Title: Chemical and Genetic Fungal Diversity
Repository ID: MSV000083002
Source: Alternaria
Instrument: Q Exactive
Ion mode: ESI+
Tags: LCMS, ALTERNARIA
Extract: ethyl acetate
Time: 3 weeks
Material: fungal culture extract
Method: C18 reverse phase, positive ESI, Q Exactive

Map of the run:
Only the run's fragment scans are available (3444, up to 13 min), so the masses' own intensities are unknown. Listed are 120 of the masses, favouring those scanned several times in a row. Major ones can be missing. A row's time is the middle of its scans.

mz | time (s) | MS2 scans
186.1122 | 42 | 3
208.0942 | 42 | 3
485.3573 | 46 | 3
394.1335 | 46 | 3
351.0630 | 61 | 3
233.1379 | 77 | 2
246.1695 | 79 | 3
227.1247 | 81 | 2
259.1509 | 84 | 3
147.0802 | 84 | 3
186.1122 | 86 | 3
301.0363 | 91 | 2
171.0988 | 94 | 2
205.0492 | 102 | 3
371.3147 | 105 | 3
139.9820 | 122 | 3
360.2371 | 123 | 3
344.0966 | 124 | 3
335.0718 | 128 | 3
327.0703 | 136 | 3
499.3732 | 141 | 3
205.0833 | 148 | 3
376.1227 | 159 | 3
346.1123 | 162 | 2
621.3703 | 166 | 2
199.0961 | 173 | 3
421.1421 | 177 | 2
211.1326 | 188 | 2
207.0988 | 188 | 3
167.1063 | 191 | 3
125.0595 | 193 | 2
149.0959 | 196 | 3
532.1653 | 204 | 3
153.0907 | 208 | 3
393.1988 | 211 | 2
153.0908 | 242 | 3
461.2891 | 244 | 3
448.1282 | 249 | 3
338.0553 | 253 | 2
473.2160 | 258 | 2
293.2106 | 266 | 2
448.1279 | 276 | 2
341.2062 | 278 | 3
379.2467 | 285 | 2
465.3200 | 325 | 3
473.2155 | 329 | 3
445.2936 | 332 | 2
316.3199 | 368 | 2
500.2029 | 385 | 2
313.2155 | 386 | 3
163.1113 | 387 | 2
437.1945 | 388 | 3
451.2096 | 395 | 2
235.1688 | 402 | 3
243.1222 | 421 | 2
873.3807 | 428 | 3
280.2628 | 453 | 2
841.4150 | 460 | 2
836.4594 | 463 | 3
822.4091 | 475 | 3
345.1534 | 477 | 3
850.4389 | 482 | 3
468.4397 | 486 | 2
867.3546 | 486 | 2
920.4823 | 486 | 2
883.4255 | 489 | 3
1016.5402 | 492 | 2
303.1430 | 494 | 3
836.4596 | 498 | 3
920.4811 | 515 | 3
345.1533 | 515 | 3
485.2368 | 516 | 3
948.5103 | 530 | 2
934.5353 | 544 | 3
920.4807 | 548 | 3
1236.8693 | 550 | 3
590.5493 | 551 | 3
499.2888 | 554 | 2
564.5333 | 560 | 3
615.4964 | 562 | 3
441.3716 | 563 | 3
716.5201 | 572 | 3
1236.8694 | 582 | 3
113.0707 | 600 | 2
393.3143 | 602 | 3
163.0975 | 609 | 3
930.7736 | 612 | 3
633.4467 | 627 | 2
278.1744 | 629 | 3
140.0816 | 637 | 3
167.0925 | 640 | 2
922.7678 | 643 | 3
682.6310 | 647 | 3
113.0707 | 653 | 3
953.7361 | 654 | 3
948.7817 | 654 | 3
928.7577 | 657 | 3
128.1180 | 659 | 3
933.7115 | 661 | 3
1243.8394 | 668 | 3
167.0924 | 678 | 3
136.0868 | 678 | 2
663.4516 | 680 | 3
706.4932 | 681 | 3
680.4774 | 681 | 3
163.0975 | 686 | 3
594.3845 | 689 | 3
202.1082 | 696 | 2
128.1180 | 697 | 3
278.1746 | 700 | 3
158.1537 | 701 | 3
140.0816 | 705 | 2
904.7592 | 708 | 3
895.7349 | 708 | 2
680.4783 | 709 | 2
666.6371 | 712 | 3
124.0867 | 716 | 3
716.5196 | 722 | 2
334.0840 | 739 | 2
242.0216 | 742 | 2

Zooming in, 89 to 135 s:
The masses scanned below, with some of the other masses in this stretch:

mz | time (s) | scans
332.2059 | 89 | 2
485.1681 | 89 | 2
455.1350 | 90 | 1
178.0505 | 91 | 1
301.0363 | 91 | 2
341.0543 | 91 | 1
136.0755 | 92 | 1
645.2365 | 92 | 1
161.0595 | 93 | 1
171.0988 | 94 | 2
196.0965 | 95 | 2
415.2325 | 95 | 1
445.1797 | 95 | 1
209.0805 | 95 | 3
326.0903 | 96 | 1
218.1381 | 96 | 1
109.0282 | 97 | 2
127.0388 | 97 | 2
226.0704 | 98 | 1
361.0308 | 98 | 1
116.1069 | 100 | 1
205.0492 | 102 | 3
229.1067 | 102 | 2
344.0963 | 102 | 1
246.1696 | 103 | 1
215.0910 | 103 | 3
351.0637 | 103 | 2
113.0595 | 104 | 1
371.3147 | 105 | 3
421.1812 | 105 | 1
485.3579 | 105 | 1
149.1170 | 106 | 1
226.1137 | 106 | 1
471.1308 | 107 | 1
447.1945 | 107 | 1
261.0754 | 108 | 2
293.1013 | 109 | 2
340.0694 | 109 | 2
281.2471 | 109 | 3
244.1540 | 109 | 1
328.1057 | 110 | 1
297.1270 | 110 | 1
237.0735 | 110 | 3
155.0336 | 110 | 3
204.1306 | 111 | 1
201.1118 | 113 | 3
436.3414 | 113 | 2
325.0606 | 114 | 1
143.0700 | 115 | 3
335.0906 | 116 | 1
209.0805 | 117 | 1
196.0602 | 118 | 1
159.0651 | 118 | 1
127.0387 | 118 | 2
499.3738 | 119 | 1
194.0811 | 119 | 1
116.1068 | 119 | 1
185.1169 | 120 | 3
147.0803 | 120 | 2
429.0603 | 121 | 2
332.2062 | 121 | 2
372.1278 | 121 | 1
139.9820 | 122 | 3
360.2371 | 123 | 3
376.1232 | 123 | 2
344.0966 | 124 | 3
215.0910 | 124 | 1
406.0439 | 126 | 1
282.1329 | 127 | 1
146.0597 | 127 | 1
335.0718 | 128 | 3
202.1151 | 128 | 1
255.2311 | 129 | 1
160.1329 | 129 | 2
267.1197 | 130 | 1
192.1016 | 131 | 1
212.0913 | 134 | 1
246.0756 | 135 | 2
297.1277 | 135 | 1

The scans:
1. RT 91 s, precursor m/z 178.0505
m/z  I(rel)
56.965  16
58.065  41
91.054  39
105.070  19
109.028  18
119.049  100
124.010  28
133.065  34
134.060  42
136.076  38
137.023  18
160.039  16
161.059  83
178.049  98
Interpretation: Neutral losses: CO2 to 134.060. Small ions: 109.028 C6H5O2+, 91.054 C7H7+. Often a marker: 91.054 (benzyl or tropylium); isomers are possible.

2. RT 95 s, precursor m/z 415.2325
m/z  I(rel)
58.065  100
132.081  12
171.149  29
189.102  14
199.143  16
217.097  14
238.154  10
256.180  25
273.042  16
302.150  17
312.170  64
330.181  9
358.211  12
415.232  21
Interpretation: Level 3: C22H30N4O4 | [M+H]+ | Tentoxin or isomer | C(C(C)C)C1NC(=O)C(C)N(C)C(=O)CNC(=O)C(=Cc2ccccc2)N(C)C1=O. Compound class: Carboxylic acids and derivatives.
Annotated peaks: 58.065 C3H8N+ | 132.081 C9H10N+ | 171.149 C9H19N2O+ | 189.102 C11H13N2O+ | 199.143 C10H19N2O2+ | 217.097 C12H13N2O2+ | 238.154 C12H20N3O2+ | 256.180 C16H22N3+ | 302.150 C16H20N3O3+ | 312.170 C18H22N3O2+ | 330.181 C18H24N3O3+ | 358.211 C20H28N3O3+ | 415.232 C22H31N4O4+ (precursor)

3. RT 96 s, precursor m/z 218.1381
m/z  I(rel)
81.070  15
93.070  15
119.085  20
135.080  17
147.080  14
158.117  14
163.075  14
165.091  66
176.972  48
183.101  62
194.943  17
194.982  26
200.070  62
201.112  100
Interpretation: Composition C10H20NO4+; not identified further.
Annotated peaks: 81.070 C6H9+ | 93.070 C7H9+ | 119.085 C9H11+ | 135.080 C9H11O+ | 147.080 C10H11O+ | 158.117 C8H16NO2+ | 165.091 C10H13O2+ | 183.101 C10H15O3+ | 201.112 C10H17O4+

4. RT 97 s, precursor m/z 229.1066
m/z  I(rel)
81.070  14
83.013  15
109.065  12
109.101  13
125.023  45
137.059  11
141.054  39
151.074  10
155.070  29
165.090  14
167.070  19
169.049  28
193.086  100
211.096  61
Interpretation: Composition C11H17O5+; not identified further. Class: Pyrans.
Annotated peaks: 81.070 C6H9+ | 83.013 C4H3O2+ | 109.065 C7H9O+ | 109.101 C8H13+ | 125.023 C6H5O3+ | 137.059 C8H9O2+ | 141.054 C7H9O3+ | 151.074 C9H11O2+ | 155.070 C8H11O3+ | 165.090 C10H13O2+ | 167.070 C9H11O3+ | 169.049 C8H9O4+ | 193.086 C11H13O3+ | 211.096 C11H15O4+

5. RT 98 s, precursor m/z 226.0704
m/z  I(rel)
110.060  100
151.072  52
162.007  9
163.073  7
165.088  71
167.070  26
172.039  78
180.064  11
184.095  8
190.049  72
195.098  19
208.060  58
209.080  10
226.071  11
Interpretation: Ion C10H12NO5+, likely [M+H]+ of C10H11NO5; structure open.
Candidates for C10H11NO5 [M+H]+, with the chance of each: O=C(O)CC(O)C(=O)Nc1ccccc1O (in silico) (0.07) | O=C(CC(O)C(=O)O)Nc1ccccc1O (in silico) (0.03) | not listed (0.90)
Annotated peaks: 110.060 C6H8NO+ | 167.070 C9H11O3+ | 172.039 C10H6NO2+ | 180.064 C9H10NO3+ | 190.049 C10H8NO3+ | 208.060 C10H10NO4+ | 226.071 C10H12NO5+ (precursor)

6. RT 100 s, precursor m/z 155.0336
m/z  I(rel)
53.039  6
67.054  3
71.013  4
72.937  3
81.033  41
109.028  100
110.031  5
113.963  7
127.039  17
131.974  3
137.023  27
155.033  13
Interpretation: Composition C7H7O4+; not identified further.
Annotated peaks: 53.039 C4H5+ | 71.013 C3H3O2+ | 81.033 C5H5O+ | 109.028 C6H5O2+ | 127.039 C6H7O3+ | 137.023 C7H5O3+ | 155.033 C7H7O4+ (precursor)

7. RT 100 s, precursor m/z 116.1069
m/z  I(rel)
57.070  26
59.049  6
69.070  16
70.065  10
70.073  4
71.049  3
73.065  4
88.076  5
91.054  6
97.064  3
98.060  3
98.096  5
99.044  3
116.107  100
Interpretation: Composition C6H14NO+; not identified further.
Annotated peaks: 57.070 C4H9+ | 59.049 C3H7O+ | 69.070 C5H9+ | 70.065 C4H8N+ | 71.049 C4H7O+ | 73.065 C4H9O+ | 88.076 C4H10NO+ | 98.096 C6H12N+ | 116.107 C6H14NO+ (precursor)

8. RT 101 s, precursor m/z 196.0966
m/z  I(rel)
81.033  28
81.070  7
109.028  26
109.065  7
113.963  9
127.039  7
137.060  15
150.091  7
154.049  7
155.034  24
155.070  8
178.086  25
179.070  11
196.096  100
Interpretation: Composition C10H14NO3+; not identified further.
Annotated peaks: 81.033 C5H5O+ | 81.070 C6H9+ | 109.028 C6H5O2+ | 109.065 C7H9O+ | 127.039 C6H7O3+ | 137.060 C8H9O2+ | 150.091 C9H12NO+ | 154.049 C7H8NO3+ | 155.070 C8H11O3+ | 178.086 C10H12NO2+ | 179.070 C10H11O3+ | 196.096 C10H14NO3+ (precursor)

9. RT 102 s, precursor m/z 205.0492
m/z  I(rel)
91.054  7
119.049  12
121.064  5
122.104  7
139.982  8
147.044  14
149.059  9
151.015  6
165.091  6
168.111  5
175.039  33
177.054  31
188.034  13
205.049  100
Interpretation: Best ion formula, uncertain: C11H9O4+.
Annotated peaks: 91.054 C7H7+ | 119.049 C8H7O+ | 121.064 C8H9O+ | 147.044 C9H7O2+ | 149.059 C9H9O2+ | 175.039 C10H7O3+ | 177.054 C10H9O3+ | 205.049 C11H9O4+ (precursor)

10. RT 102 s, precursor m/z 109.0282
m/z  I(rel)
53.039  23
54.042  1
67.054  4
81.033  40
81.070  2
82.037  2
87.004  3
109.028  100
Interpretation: Composition C6H5O2+; not identified further.
Candidates, with the chance of each: 1,4-benzoquinone, O=C1C=CC(=O)C=C1 as [M+H]+ (0.27) | 5-Hydroxymethyl-2-furancarboxaldehyde, O=Cc1ccc(CO)o1 as [M+H-H2O]+ (0.10) | 1,2-Benzoquinone, O=C1C=CC=CC1=O as [M+H]+ (0.06) | not listed (0.57)
Annotated peaks: 53.039 C4H5+ | 81.033 C5H5O+ | 109.028 C6H5O2+ (precursor)

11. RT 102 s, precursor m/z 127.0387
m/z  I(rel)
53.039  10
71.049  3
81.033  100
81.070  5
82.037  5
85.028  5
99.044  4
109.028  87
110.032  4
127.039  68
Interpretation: Composition C6H7O3+; not identified further.
Annotated peaks: 53.039 C4H5+ | 81.033 C5H5O+ | 85.028 C4H5O2+ | 99.044 C5H7O2+ | 109.028 C6H5O2+ | 127.039 C6H7O3+ (precursor)

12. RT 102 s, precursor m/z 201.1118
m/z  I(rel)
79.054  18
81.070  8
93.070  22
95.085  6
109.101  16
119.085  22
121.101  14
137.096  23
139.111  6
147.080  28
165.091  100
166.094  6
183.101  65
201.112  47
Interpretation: Composition C10H17O4+; not identified further.
Annotated peaks: 79.054 C6H7+ | 81.070 C6H9+ | 93.070 C7H9+ | 95.085 C7H11+ | 109.101 C8H13+ | 119.085 C9H11+ | 121.101 C9H13+ | 137.096 C9H13O+ | 139.111 C9H15O+ | 147.080 C10H11O+ | 165.091 C10H13O2+ | 183.101 C10H15O3+ | 201.112 C10H17O4+ (precursor)

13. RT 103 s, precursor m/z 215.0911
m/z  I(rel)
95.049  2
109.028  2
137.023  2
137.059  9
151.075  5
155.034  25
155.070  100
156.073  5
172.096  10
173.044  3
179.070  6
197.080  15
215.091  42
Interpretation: Ion C10H15O5+, likely [M+H]+ of C10H14O5; structure open.
Annotated peaks: 137.059 C8H9O2+ | 151.075 C9H11O2+ | 155.034 C7H7O4+ | 155.070 C8H11O3+ | 179.070 C10H11O3+ | 197.080 C10H13O4+ | 215.091 C10H15O5+ (precursor)

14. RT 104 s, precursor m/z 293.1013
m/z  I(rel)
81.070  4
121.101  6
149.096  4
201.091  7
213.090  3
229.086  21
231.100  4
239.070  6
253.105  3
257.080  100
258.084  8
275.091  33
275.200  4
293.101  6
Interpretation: [M+H]+ of C15H16O6. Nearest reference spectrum Altenuene, COc1cc(O)c2c(c1)C1=CC(O)C(O)CC1(C)OC2=O; the fit is partial, so an isomer is as likely. Class: Organoheterocyclic compounds > Benzopyrans.
Annotated peaks: 201.091 C13H13O2+ | 213.090 C14H13O2+ | 229.086 C14H13O3+ | 231.100 C14H15O3+ | 239.070 C15H11O3+ | 257.080 C15H13O4+ | 275.091 C15H15O5+ | 293.101 C15H17O6+ (precursor)

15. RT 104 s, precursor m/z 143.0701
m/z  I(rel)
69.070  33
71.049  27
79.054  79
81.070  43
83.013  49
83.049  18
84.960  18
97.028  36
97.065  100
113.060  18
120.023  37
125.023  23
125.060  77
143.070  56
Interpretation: Composition C7H11O3+; not identified further.
Annotated peaks: 69.070 C5H9+ | 71.049 C4H7O+ | 79.054 C6H7+ | 81.070 C6H9+ | 83.013 C4H3O2+ | 83.049 C5H7O+ | 97.028 C5H5O2+ | 97.065 C6H9O+ | 113.060 C6H9O2+ | 125.060 C7H9O2+ | 143.070 C7H11O3+ (precursor)

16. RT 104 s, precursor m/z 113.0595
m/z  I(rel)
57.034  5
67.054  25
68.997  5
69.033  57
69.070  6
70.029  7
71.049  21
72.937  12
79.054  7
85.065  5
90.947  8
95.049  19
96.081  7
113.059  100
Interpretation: Composition C6H9O2+; not identified further.
Candidates for C6H10O3 [M+H-H2O]+, with the chance of each: (Hydroxyethyl)methacrylate, C=C(C)C(=O)OCCO (0.14) | not listed (0.86)
Annotated peaks: 57.034 C3H5O+ | 67.054 C5H7+ | 68.997 C3HO2+ | 69.033 C4H5O+ | 69.070 C5H9+ | 71.049 C4H7O+ | 85.065 C5H9O+ | 95.049 C6H7O+ | 113.059 C6H9O2+ (precursor)

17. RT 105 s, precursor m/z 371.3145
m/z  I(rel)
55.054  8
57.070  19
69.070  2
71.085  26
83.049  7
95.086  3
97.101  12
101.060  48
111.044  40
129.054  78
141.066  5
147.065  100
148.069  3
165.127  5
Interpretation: [M+H]+ of C22H42O4. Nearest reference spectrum Di(2-ethylhexyl) adipate, C(CC)(CCCC)COC(=O)CCCCC(=O)OCC(CC)CCCC; the fit is partial, so an isomer is as likely. (Fatty Acyls).
Annotated peaks: 55.054 C4H7+ | 57.070 C4H9+ | 69.070 C5H9+ | 71.085 C5H11+ | 101.060 C5H9O2+ | 111.044 C6H7O2+ | 129.054 C6H9O3+ | 147.065 C6H11O4+

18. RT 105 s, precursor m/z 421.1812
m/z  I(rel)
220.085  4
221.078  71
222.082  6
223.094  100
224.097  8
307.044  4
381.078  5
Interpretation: Ion C20H30NaO8+, likely [M+Na]+ of C20H30O8; structure open. Class: Macrolides and analogues.
Candidates for C20H30O8 [M+Na]+, with the chance of each: CC(O)CC1CCC(=O)C=CC(=O)OC(CC(C)O)CCC(O)C=CC(=O)O1 (in silico) (0.17) | not listed (0.83)
Annotated peaks: 221.078 C10H14NaO4+ | 223.094 C10H16NaO4+

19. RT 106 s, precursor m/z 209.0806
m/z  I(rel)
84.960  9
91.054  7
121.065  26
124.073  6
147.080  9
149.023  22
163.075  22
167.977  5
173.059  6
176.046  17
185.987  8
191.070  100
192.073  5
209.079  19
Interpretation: Ion C11H13O4+, likely [M+H]+ of C11H12O4; structure open.
Annotated peaks: 91.054 C7H7+ | 121.065 C8H9O+ | 147.080 C10H11O+ | 149.023 C8H5O3+ | 163.075 C10H11O2+ | 173.059 C11H9O2+ | 176.046 C10H8O3+• | 191.070 C11H11O3+ | 209.079 C11H13O4+ (precursor)

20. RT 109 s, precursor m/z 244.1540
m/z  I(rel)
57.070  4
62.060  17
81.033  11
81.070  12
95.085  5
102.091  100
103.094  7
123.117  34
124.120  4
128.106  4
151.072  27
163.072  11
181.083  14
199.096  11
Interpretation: Composition C12H22NO4+; not identified further.
Annotated peaks: 57.070 C4H9+ | 62.060 C2H8NO+ | 81.033 C5H5O+ | 81.070 C6H9+ | 95.085 C7H11+ | 102.091 C5H12NO+ | 123.117 C9H15+ | 128.106 C7H14NO+ | 199.096 C10H15O4+

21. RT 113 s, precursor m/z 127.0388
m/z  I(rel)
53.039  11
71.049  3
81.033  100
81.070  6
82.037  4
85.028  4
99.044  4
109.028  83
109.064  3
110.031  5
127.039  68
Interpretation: Composition C6H7O3+; not identified further.
Annotated peaks: 53.039 C4H5+ | 81.033 C5H5O+ | 85.028 C4H5O2+ | 99.044 C5H7O2+ | 109.028 C6H5O2+ | 127.039 C6H7O3+ (precursor)

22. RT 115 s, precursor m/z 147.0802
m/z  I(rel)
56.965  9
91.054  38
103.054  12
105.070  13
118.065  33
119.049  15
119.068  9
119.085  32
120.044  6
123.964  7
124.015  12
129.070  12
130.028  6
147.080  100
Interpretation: Composition C10H11O+; not identified further. A better scan would help confirm this.
Annotated peaks: 91.054 C7H7+ | 103.054 C8H7+ | 105.070 C8H9+ | 119.049 C8H7O+ | 119.085 C9H11+ | 129.070 C10H9+ | 147.080 C10H11O+ (precursor)

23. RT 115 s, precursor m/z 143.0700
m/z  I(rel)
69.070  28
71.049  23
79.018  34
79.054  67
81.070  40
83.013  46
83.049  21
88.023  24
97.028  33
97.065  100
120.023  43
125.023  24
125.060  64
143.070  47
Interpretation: Composition C7H11O3+; not identified further.
Annotated peaks: 69.070 C5H9+ | 71.049 C4H7O+ | 79.018 C5H3O+ | 79.054 C6H7+ | 81.070 C6H9+ | 83.013 C4H3O2+ | 83.049 C5H7O+ | 97.028 C5H5O2+ | 97.065 C6H9O+ | 125.060 C7H9O2+ | 143.070 C7H11O3+ (precursor)

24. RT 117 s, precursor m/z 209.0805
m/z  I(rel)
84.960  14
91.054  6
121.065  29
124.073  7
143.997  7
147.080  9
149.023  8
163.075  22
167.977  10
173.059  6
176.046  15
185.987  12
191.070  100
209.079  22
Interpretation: Ion C11H13O4+, likely [M+H]+ of C11H12O4; structure open.
Annotated peaks: 91.054 C7H7+ | 121.065 C8H9O+ | 147.080 C10H11O+ | 149.023 C8H5O3+ | 163.075 C10H11O2+ | 173.059 C11H9O2+ | 176.046 C10H8O3+• | 191.070 C11H11O3+ | 209.079 C11H13O4+ (precursor)

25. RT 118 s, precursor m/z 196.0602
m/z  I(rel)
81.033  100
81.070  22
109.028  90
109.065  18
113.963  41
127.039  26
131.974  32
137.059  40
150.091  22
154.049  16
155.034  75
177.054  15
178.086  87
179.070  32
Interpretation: Composition C9H10NO4+; not identified further.
Annotated peaks: 81.033 C5H5O+ | 81.070 C6H9+ | 109.028 C6H5O2+ | 109.065 C7H9O+ | 127.039 C6H7O3+ | 137.059 C8H9O2+ | 154.049 C7H8NO3+ | 155.034 C7H7O4+

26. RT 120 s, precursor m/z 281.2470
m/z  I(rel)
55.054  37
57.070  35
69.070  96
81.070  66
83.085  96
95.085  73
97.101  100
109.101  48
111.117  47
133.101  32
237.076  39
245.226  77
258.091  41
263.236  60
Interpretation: Composition C18H33O2+; not identified further. Class: Fatty Acyls.
Annotated peaks: 55.054 C4H7+ | 57.070 C4H9+ | 69.070 C5H9+ | 81.070 C6H9+ | 83.085 C6H11+ | 95.085 C7H11+ | 97.101 C7H13+ | 109.101 C8H13+ | 111.117 C8H15+ | 133.101 C10H13+ | 245.226 C18H29+ | 263.236 C18H31O+

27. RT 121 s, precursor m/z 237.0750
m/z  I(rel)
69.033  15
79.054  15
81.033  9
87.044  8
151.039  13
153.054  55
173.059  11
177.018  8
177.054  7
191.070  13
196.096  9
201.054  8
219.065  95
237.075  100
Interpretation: Composition C12H13O5+; not identified further.
Annotated peaks: 69.033 C4H5O+ | 79.054 C6H7+ | 81.033 C5H5O+ | 87.044 C4H7O2+ | 151.039 C8H7O3+ | 153.054 C8H9O3+ | 173.059 C11H9O2+ | 177.018 C9H5O4+ | 177.054 C10H9O3+ | 191.070 C11H11O3+ | 201.054 C12H9O3+ | 219.065 C12H11O4+ | 237.075 C12H13O5+ (precursor)

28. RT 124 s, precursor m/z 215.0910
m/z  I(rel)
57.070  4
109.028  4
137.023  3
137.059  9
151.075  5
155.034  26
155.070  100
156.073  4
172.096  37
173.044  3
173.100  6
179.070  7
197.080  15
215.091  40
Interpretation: Ion C10H15O5+, likely [M+H]+ of C10H14O5; structure open.
Annotated peaks: 109.028 C6H5O2+ | 137.059 C8H9O2+ | 151.075 C9H11O2+ | 155.034 C7H7O4+ | 155.070 C8H11O3+ | 179.070 C10H11O3+ | 197.080 C10H13O4+ | 215.091 C10H15O5+ (precursor)

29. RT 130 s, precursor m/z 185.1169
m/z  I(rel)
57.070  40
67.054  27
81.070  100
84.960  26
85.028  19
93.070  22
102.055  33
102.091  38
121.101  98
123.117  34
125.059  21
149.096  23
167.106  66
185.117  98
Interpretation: Ion C10H17O3+, likely [M+H]+ of C10H16O3; structure open.
Annotated peaks: 57.070 C4H9+ | 67.054 C5H7+ | 81.070 C6H9+ | 85.028 C4H5O2+ | 93.070 C7H9+ | 121.101 C9H13+ | 123.117 C9H15+ | 125.059 C7H9O2+ | 149.096 C10H13O+ | 167.106 C10H15O2+ | 185.117 C10H17O3+ (precursor)

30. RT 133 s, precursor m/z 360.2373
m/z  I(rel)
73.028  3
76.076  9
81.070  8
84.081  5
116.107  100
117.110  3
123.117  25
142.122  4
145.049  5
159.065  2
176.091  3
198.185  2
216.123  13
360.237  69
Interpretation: Ion C18H34NO6+, likely [M+H]+ of C18H33NO6; structure open.
Annotated peaks: 76.076 C3H10NO+ | 81.070 C6H9+ | 84.081 C5H10N+ | 116.107 C6H14NO+ | 123.117 C9H15+ | 142.122 C8H16NO+ | 145.049 C6H9O4+ | 216.123 C10H18NO4+ | 360.237 C18H34NO6+ (precursor)

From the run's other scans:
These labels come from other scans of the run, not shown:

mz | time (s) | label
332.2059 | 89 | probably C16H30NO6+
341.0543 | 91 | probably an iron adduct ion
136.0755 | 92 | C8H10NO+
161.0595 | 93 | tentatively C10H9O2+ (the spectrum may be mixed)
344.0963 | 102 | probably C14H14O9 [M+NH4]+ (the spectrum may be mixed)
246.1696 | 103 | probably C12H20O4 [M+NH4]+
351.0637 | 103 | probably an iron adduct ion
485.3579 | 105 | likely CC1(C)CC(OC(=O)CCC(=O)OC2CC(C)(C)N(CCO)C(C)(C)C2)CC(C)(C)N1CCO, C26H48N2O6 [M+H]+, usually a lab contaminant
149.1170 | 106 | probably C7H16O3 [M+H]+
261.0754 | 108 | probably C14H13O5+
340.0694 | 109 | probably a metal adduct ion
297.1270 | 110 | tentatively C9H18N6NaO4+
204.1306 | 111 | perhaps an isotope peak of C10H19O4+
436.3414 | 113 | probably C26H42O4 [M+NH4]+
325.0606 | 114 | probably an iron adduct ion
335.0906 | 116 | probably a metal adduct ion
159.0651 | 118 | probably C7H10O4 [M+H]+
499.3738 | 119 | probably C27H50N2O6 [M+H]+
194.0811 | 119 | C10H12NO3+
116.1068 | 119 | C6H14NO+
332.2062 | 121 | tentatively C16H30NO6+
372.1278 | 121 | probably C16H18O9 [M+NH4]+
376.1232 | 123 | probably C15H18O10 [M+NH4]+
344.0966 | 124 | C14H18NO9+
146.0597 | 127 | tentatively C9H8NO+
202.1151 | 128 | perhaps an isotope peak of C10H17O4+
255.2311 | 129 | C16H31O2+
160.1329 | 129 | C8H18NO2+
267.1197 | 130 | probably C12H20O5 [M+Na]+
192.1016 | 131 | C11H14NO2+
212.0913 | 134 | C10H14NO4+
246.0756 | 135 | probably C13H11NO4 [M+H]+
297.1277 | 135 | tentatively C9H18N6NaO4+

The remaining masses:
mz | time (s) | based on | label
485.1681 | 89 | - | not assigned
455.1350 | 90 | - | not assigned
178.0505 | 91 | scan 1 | not assigned
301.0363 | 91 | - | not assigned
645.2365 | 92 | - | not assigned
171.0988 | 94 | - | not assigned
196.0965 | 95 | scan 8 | C10H14NO3+
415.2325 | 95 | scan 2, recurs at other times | tentatively Tentoxin or an isomer, C22H30N4O4 [M+H]+ (perhaps background, or a peak's tail)
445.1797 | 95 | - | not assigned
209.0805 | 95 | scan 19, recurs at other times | probably C11H12O4 [M+H]+ (perhaps background, or a peak's tail)
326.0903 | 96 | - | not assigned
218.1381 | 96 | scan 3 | C10H20NO4+
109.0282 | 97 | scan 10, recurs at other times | C6H5O2+ (perhaps background, or a peak's tail)
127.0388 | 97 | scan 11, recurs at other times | C6H7O3+ (perhaps background, or a peak's tail)
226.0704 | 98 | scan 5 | probably C10H11NO5 [M+H]+
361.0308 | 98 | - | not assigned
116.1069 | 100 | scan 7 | C6H14NO+
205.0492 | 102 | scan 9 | tentatively C11H9O4+
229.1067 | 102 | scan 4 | C11H17O5+
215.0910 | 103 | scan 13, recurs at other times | probably C10H14O5 [M+H]+ (perhaps background, or a peak's tail)
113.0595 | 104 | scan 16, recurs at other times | C6H9O2+ (perhaps background, or a peak's tail)
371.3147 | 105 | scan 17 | tentatively Di(2-ethylhexyl) adipate or an isomer, C22H42O4 [M+H]+, usually a lab contaminant
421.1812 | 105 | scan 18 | probably C20H30O8 [M+Na]+
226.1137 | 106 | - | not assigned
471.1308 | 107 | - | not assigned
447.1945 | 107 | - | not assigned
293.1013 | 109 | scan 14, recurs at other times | tentatively Altenuene or an isomer, C15H16O6 [M+H]+ (perhaps background, or a peak's tail)
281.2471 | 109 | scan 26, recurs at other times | C18H33O2+ (perhaps background, or a peak's tail)
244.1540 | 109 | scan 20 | C12H22NO4+
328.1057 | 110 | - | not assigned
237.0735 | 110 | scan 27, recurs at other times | C12H13O5+ (perhaps background, or a peak's tail)
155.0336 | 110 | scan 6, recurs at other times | C7H7O4+ (perhaps background, or a peak's tail)
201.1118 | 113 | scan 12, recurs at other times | C10H17O4+ (perhaps background, or a peak's tail)
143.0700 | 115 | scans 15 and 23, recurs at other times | C7H11O3+ (perhaps background, or a peak's tail)
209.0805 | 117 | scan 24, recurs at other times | probably C11H12O4 [M+H]+ (perhaps background, or a peak's tail)
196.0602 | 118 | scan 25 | C9H10NO4+
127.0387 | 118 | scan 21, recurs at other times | C6H7O3+ (perhaps background, or a peak's tail)
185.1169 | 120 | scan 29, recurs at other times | probably C10H16O3 [M+H]+ (perhaps background, or a peak's tail)
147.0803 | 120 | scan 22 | probably C10H11O+
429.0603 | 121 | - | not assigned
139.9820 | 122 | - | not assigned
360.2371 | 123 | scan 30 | probably C18H33NO6 [M+H]+
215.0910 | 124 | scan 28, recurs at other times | probably C10H14O5 [M+H]+ (perhaps background, or a peak's tail)
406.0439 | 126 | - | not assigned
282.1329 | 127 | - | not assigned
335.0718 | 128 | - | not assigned